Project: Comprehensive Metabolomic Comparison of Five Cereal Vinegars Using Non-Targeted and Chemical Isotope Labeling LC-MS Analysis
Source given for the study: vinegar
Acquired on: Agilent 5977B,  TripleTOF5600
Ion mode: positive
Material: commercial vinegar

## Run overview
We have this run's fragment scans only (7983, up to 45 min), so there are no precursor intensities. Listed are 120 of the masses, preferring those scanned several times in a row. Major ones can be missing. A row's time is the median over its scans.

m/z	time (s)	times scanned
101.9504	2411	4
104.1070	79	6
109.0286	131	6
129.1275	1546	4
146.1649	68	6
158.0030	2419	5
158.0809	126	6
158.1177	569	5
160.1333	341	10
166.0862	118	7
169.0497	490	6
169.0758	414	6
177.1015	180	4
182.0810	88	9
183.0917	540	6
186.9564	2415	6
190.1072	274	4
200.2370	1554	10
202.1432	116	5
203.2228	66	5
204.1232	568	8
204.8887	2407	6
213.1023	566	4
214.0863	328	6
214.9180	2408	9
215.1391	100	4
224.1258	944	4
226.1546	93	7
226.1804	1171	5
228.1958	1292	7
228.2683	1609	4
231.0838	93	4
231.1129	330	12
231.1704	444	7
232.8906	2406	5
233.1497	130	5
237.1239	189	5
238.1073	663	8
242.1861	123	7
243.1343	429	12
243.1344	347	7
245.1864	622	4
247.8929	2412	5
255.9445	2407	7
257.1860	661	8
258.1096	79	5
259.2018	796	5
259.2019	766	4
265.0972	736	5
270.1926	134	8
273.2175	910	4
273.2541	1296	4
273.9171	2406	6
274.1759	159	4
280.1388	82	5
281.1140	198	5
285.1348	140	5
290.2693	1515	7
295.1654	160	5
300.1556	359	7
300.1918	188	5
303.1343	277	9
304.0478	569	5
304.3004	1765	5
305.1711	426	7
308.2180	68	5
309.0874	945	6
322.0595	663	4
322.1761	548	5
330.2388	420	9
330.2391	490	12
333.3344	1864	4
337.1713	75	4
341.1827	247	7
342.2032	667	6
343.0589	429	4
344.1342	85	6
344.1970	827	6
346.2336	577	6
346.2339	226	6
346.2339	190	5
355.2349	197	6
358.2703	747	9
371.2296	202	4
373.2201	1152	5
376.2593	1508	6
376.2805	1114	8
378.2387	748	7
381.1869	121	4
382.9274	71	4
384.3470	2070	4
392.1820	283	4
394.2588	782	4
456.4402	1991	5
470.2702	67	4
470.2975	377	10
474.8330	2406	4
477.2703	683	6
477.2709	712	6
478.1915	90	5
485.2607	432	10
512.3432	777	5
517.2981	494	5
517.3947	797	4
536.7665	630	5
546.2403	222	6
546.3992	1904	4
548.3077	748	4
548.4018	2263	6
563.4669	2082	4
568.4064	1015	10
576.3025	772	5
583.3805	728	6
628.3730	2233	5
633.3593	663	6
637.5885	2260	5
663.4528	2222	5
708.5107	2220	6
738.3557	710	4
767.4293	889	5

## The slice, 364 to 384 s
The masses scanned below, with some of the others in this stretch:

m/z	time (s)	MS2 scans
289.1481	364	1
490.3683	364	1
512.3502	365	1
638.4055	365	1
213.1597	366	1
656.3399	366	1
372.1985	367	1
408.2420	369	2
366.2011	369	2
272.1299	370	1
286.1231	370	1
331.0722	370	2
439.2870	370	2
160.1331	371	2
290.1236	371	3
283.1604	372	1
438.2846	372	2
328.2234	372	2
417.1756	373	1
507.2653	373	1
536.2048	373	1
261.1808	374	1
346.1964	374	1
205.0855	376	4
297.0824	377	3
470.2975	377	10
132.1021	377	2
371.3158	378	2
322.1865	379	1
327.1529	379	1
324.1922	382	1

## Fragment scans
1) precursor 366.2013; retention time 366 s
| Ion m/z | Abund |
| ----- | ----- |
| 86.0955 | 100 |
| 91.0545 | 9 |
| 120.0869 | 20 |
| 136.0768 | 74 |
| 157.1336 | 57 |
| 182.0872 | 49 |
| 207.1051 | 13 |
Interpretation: Fragments with one fitting formula: 136.0768 C8H10NO+, 91.0545 C7H7+, 86.0955 C5H12N+. Formula: undetermined. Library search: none.

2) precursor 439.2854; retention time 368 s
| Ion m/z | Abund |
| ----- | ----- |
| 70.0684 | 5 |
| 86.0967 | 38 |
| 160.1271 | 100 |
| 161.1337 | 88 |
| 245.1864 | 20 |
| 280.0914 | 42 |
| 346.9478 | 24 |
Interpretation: Fragments with one fitting formula: 161.1337 C12H17+, 86.0967 C5H12N+. Formula: undetermined. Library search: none.

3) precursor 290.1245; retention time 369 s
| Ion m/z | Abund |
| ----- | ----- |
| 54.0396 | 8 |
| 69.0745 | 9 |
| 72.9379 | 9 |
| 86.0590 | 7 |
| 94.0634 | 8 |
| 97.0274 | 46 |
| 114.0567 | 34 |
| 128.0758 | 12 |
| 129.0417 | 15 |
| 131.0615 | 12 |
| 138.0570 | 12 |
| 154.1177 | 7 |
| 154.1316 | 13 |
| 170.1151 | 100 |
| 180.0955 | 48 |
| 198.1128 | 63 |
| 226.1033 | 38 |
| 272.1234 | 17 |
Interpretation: The ion is C12H20NO7+. A better scan would help confirm this.

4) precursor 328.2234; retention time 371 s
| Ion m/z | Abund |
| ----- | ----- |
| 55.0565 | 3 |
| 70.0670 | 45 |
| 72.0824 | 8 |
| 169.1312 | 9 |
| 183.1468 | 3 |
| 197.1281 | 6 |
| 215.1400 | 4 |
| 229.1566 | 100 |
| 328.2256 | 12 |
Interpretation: Best ion formula, uncertain: C16H30N3O4+. The call may need more than this one scan. Confidence 0.75.
Annotated peaks:
197.1281: C10H17N2O2+
215.1400: C10H19N2O3+
229.1566: C11H21N2O3+
328.2256: precursor

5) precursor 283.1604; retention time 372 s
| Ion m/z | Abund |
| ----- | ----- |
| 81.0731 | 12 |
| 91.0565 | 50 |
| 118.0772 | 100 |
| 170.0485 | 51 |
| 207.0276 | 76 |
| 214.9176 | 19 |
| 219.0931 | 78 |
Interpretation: Best ion formula, uncertain: C12H24N2NaO4+. Another ion of the same compound would help confirm this.

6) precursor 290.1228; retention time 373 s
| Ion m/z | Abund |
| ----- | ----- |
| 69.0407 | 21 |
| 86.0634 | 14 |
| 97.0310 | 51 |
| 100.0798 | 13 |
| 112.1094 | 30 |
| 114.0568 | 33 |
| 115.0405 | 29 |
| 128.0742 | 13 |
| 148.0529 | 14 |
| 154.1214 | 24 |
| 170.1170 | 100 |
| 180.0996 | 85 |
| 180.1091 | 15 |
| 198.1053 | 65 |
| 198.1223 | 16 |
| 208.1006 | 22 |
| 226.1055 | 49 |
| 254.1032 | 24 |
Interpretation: The ion is C12H20NO7+. A better scan would help confirm this.

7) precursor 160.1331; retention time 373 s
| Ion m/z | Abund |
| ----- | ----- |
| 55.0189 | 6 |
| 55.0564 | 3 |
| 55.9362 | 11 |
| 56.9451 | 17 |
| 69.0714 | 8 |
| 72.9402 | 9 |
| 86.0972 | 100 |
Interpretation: The ion is C8H18NO2+. Confidence 1.00.
Annotated peaks:
55.0189: C3H3O+
86.0972: C5H12N+

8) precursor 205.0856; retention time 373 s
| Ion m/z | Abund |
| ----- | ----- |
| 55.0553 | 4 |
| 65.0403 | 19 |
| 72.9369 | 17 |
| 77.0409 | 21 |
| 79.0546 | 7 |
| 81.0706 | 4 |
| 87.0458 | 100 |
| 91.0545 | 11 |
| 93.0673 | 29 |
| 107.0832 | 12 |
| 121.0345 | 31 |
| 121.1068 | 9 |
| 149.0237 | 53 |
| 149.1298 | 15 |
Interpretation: Best ion formula, uncertain: C12H13O3+. A better scan would help confirm this. Some main peaks are unassigned, so the spectrum may be mixed.

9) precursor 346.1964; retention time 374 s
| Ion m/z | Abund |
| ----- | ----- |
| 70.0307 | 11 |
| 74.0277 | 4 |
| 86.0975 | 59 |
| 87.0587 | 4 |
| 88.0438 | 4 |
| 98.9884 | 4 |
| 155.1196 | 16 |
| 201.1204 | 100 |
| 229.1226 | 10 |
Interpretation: Best ion formula, uncertain: C15H28N3O6+. The call may need more than this one scan.

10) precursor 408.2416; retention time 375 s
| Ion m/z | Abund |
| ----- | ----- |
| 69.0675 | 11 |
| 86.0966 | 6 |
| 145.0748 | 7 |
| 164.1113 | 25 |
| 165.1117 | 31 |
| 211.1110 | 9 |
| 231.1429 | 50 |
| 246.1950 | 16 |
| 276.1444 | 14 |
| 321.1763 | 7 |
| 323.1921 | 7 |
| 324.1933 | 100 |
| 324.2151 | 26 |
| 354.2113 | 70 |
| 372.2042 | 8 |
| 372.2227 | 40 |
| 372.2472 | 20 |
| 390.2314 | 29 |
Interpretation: Losses from the precursor: H2O to 390.2314, 2 H2O to 372.2227, 3 H2O to 354.2113. Fragments with one fitting formula: 86.0966 C5H12N+. Formula: undetermined. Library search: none.

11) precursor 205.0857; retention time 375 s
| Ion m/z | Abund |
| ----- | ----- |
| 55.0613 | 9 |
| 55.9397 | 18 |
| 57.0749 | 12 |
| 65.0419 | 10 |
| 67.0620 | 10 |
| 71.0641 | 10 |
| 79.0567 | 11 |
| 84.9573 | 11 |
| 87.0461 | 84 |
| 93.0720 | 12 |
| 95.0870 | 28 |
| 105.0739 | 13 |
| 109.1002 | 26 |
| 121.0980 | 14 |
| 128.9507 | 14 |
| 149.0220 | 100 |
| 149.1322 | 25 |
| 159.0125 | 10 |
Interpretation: Best ion formula, uncertain: C12H13O3+. A better scan would help confirm this. Some main peaks are unassigned, so the spectrum may be mixed.

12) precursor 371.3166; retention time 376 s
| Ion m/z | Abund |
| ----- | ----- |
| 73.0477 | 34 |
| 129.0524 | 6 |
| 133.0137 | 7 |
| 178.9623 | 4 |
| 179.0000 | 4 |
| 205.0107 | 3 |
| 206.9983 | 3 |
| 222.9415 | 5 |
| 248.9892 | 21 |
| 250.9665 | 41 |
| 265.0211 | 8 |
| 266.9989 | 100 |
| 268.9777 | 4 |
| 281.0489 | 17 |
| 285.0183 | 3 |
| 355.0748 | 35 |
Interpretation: Reads as siloxane background ion. Confidence 0.95.

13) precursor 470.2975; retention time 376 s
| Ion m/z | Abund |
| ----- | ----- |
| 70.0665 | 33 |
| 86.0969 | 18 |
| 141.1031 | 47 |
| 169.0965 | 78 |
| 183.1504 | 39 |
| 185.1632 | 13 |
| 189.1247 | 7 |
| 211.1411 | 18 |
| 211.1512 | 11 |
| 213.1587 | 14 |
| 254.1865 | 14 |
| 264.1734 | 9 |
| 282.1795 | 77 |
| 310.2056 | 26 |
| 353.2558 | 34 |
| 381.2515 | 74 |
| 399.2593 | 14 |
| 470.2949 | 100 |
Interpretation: Likely formula C22H39N5O6 ([M+H]+, ion C22H40N5O6+). Confidence 1.00. Class: Polypeptides.
Annotated peaks:
70.0665: C4H8N+
86.0969: C5H12N+
141.1031: C7H13N2O+
169.0965: C8H13N2O2+
183.1504: C10H19N2O+
189.1247: C8H17N2O3+
211.1411: C6H19N4O4+
254.1865: C13H24N3O2+
264.1734: C19H22N+
310.2056: C20H26N2O+•
353.2558: C18H33N4O3+
381.2515: C19H33N4O4+
399.2593: C19H35N4O5+
470.2949: precursor

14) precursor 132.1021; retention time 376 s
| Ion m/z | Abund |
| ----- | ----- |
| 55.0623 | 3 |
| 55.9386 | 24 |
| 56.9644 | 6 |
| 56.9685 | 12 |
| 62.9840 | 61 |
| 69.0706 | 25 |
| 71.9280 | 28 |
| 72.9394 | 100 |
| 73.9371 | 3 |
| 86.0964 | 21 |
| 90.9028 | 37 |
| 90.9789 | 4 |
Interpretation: The ion is C6H14NO2+. Some main peaks are unassigned, so the spectrum may be mixed.

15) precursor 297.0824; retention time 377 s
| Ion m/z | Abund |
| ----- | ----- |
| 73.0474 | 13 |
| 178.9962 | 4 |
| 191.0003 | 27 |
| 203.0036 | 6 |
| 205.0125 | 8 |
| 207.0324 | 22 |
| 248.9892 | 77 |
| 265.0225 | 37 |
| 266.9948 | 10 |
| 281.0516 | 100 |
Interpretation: Reads as siloxane background ion. Confidence 0.95.

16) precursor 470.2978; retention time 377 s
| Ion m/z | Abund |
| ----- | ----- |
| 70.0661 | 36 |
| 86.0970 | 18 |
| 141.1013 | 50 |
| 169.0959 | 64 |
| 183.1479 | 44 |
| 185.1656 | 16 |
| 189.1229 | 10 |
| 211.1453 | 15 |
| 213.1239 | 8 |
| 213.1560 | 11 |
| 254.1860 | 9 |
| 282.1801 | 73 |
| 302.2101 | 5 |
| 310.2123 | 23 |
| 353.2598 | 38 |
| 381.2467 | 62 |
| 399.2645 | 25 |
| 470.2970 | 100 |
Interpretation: Likely formula C22H39N5O6 ([M+H]+, ion C22H40N5O6+). Confidence 1.00.
Annotated peaks:
70.0661: C4H8N+
86.0970: C5H12N+
169.0959: C6H11N5O+•
185.1656: C10H21N2O+
189.1229: C8H17N2O3+
211.1453: C11H19N2O2+
213.1239: C10H17N2O3+
254.1860: C13H24N3O2+
282.1801: C14H24N3O3+
310.2123: C16H28N3O3+
353.2598: C21H31N5+•
470.2970: precursor

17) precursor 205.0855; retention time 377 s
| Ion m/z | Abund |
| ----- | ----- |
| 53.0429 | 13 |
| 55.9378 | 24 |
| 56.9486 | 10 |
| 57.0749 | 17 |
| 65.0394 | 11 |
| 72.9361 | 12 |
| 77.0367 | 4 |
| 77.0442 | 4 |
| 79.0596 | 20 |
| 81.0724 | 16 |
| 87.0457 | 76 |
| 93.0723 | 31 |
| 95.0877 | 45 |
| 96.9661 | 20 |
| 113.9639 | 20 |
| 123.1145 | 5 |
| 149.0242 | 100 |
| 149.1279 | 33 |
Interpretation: Best ion formula, uncertain: C12H13O3+. Some main peaks are unassigned, so the spectrum may be mixed.

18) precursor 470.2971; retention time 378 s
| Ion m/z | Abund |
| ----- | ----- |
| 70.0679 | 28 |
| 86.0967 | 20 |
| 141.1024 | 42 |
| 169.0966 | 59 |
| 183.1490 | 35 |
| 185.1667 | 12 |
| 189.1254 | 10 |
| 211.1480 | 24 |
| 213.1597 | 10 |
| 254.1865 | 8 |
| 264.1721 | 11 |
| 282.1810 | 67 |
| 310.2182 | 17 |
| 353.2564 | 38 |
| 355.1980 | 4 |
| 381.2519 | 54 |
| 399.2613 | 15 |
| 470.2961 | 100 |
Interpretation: Likely formula C22H39N5O6 ([M+H]+, ion C22H40N5O6+). Confidence 1.00.
Annotated peaks:
86.0967: C5H12N+
141.1024: C7H13N2O+
169.0966: C8H13N2O2+
183.1490: C10H19N2O+
189.1254: C11H15N3+•
211.1480: C16H19+
213.1597: C11H21N2O2+
254.1865: C13H24N3O2+
264.1721: C14H22N3O2+
282.1810: C14H24N3O3+
353.2564: C18H33N4O3+
355.1980: C16H27N4O5+
381.2519: C19H33N4O4+
399.2613: C19H35N4O5+
470.2961: precursor

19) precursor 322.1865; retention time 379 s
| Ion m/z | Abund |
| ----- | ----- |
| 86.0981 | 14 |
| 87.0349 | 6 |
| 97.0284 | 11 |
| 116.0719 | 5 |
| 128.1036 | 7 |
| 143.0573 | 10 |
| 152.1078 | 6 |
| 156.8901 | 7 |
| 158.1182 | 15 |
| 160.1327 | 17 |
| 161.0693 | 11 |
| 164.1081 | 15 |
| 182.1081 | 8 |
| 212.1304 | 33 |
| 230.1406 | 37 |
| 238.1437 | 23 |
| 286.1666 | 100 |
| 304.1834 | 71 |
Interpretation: Best ion formula, uncertain: C14H28NO7+. Confidence 0.60.
Annotated peaks:
97.0284: C5H5O2+
116.0719: C5H10NO2+
152.1078: C9H14NO+
158.1182: C8H16NO2+
160.1327: C8H18NO2+
164.1081: C10H14NO+
230.1406: C11H20NO4+
238.1437: C13H20NO3+
286.1666: C14H24NO5+

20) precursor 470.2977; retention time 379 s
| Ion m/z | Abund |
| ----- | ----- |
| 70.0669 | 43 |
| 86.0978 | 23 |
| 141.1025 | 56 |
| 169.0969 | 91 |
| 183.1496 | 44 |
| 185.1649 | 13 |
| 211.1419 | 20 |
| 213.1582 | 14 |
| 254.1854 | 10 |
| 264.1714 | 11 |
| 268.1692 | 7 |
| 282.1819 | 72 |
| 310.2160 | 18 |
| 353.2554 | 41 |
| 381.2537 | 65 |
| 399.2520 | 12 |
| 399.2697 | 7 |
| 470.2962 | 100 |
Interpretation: Likely formula C22H39N5O6 ([M+H]+, ion C22H40N5O6+). Confidence 0.99.
Annotated peaks:
86.0978: C5H12N+
141.1025: C7H13N2O+
169.0969: C8H13N2O2+
183.1496: C10H19N2O+
185.1649: C10H21N2O+
211.1419: C6H19N4O4+
254.1854: C13H24N3O2+
264.1714: C14H22N3O2+
282.1819: C14H24N3O3+
353.2554: C18H33N4O3+
399.2520: C20H35N2O6+
470.2962: precursor

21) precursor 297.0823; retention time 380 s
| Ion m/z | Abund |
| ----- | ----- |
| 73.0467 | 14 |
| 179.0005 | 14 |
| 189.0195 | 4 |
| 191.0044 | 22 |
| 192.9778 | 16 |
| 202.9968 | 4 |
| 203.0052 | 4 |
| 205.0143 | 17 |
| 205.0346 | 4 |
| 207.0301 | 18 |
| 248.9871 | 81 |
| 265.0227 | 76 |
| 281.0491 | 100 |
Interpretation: Reads as siloxane background ion. Confidence 0.95.

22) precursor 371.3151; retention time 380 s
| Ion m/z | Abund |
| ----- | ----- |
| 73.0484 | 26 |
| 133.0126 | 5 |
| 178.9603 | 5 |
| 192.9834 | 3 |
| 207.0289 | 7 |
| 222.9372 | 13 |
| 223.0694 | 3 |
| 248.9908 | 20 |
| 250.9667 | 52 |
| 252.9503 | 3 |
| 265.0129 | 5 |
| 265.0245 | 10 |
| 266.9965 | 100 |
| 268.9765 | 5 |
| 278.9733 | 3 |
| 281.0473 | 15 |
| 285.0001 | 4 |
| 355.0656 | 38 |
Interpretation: Reads as siloxane background ion. Confidence 0.95.

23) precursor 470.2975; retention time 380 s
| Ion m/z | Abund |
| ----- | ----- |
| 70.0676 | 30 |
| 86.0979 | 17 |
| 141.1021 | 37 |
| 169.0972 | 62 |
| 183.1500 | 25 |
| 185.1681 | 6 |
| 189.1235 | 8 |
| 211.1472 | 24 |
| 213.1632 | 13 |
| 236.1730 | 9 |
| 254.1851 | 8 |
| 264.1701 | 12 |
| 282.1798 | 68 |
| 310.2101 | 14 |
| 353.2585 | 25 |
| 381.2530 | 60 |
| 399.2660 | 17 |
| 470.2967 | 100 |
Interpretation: Likely formula C22H39N5O6 ([M+H]+, ion C22H40N5O6+). Confidence 1.00.
Annotated peaks:
141.1021: C7H13N2O+
169.0972: C8H13N2O2+
183.1500: C10H19N2O+
189.1235: C8H17N2O3+
211.1472: C16H19+
213.1632: C16H21+
236.1730: C8H22N5O3+
254.1851: C13H24N3O2+
264.1701: C14H22N3O2+
310.2101: C11H28N5O5+
399.2660: C22H33N5O2+•
470.2967: precursor

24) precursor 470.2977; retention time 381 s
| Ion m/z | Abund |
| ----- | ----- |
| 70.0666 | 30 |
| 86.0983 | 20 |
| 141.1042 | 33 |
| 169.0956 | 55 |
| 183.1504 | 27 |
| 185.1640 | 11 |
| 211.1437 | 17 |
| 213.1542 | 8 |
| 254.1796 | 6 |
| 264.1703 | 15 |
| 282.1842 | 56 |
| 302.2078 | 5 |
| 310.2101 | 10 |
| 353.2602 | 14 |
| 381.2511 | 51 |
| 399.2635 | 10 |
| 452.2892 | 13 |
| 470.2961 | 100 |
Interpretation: Likely formula C22H39N5O6 ([M+H]+, ion C22H40N5O6+). Confidence 0.99.
Annotated peaks:
169.0956: C6H11N5O+•
183.1504: C10H19N2O+
211.1437: C11H19N2O2+
254.1796: C17H22N2+•
264.1703: C14H22N3O2+
282.1842: C19H24NO+
302.2078: C14H28N3O4+
310.2101: C11H28N5O5+
353.2602: C21H31N5+•
381.2511: C19H33N4O4+
452.2892: C22H38N5O5+
470.2961: precursor

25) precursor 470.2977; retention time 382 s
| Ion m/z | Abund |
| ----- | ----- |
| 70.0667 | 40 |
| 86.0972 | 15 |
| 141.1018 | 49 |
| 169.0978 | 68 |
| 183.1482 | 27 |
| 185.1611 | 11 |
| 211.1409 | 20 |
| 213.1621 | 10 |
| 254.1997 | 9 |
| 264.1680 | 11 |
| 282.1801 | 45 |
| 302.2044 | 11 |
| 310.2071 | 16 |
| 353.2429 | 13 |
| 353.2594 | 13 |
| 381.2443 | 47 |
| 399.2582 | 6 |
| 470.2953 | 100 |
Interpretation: Likely formula C22H39N5O6 ([M+H]+, ion C22H40N5O6+). Confidence 0.99.
Annotated peaks:
86.0972: C5H12N+
141.1018: C7H13N2O+
169.0978: C8H13N2O2+
211.1409: C6H19N4O4+
264.1680: C9H22N5O4+
282.1801: C14H24N3O3+
310.2071: C11H28N5O5+
353.2429: C19H33N2O4+
399.2582: C19H35N4O5+
470.2953: precursor

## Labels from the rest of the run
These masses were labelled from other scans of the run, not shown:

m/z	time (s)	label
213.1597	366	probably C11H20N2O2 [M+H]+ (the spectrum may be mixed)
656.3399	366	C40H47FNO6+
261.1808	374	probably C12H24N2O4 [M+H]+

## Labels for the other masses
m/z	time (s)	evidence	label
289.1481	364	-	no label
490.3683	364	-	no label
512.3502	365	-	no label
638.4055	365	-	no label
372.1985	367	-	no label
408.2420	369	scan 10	no label
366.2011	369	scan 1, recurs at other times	no label (perhaps background, or a peak's tail)
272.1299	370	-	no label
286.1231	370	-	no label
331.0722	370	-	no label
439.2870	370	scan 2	no label
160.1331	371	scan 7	C8H18NO2+
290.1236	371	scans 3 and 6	probably C12H20NO7+
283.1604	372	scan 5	tentatively C12H24N2NaO4+
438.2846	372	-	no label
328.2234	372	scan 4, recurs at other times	tentatively C16H30N3O4+ (perhaps background, or a peak's tail)
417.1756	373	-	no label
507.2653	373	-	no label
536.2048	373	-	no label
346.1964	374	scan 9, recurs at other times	tentatively C15H28N3O6+ (perhaps background, or a peak's tail)
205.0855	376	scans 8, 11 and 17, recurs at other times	tentatively C12H13O3+ (the spectrum may be mixed) (perhaps background, or a peak's tail)
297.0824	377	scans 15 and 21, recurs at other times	probably a siloxane background ion (perhaps background, or a peak's tail)
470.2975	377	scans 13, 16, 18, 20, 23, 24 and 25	probably C22H39N5O6 [M+H]+
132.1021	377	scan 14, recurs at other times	probably C6H14NO2+ (the spectrum may be mixed) (perhaps background, or a peak's tail)
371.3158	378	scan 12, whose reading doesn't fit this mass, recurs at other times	no label (perhaps background, or a peak's tail)
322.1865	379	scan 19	tentatively C14H28NO7+
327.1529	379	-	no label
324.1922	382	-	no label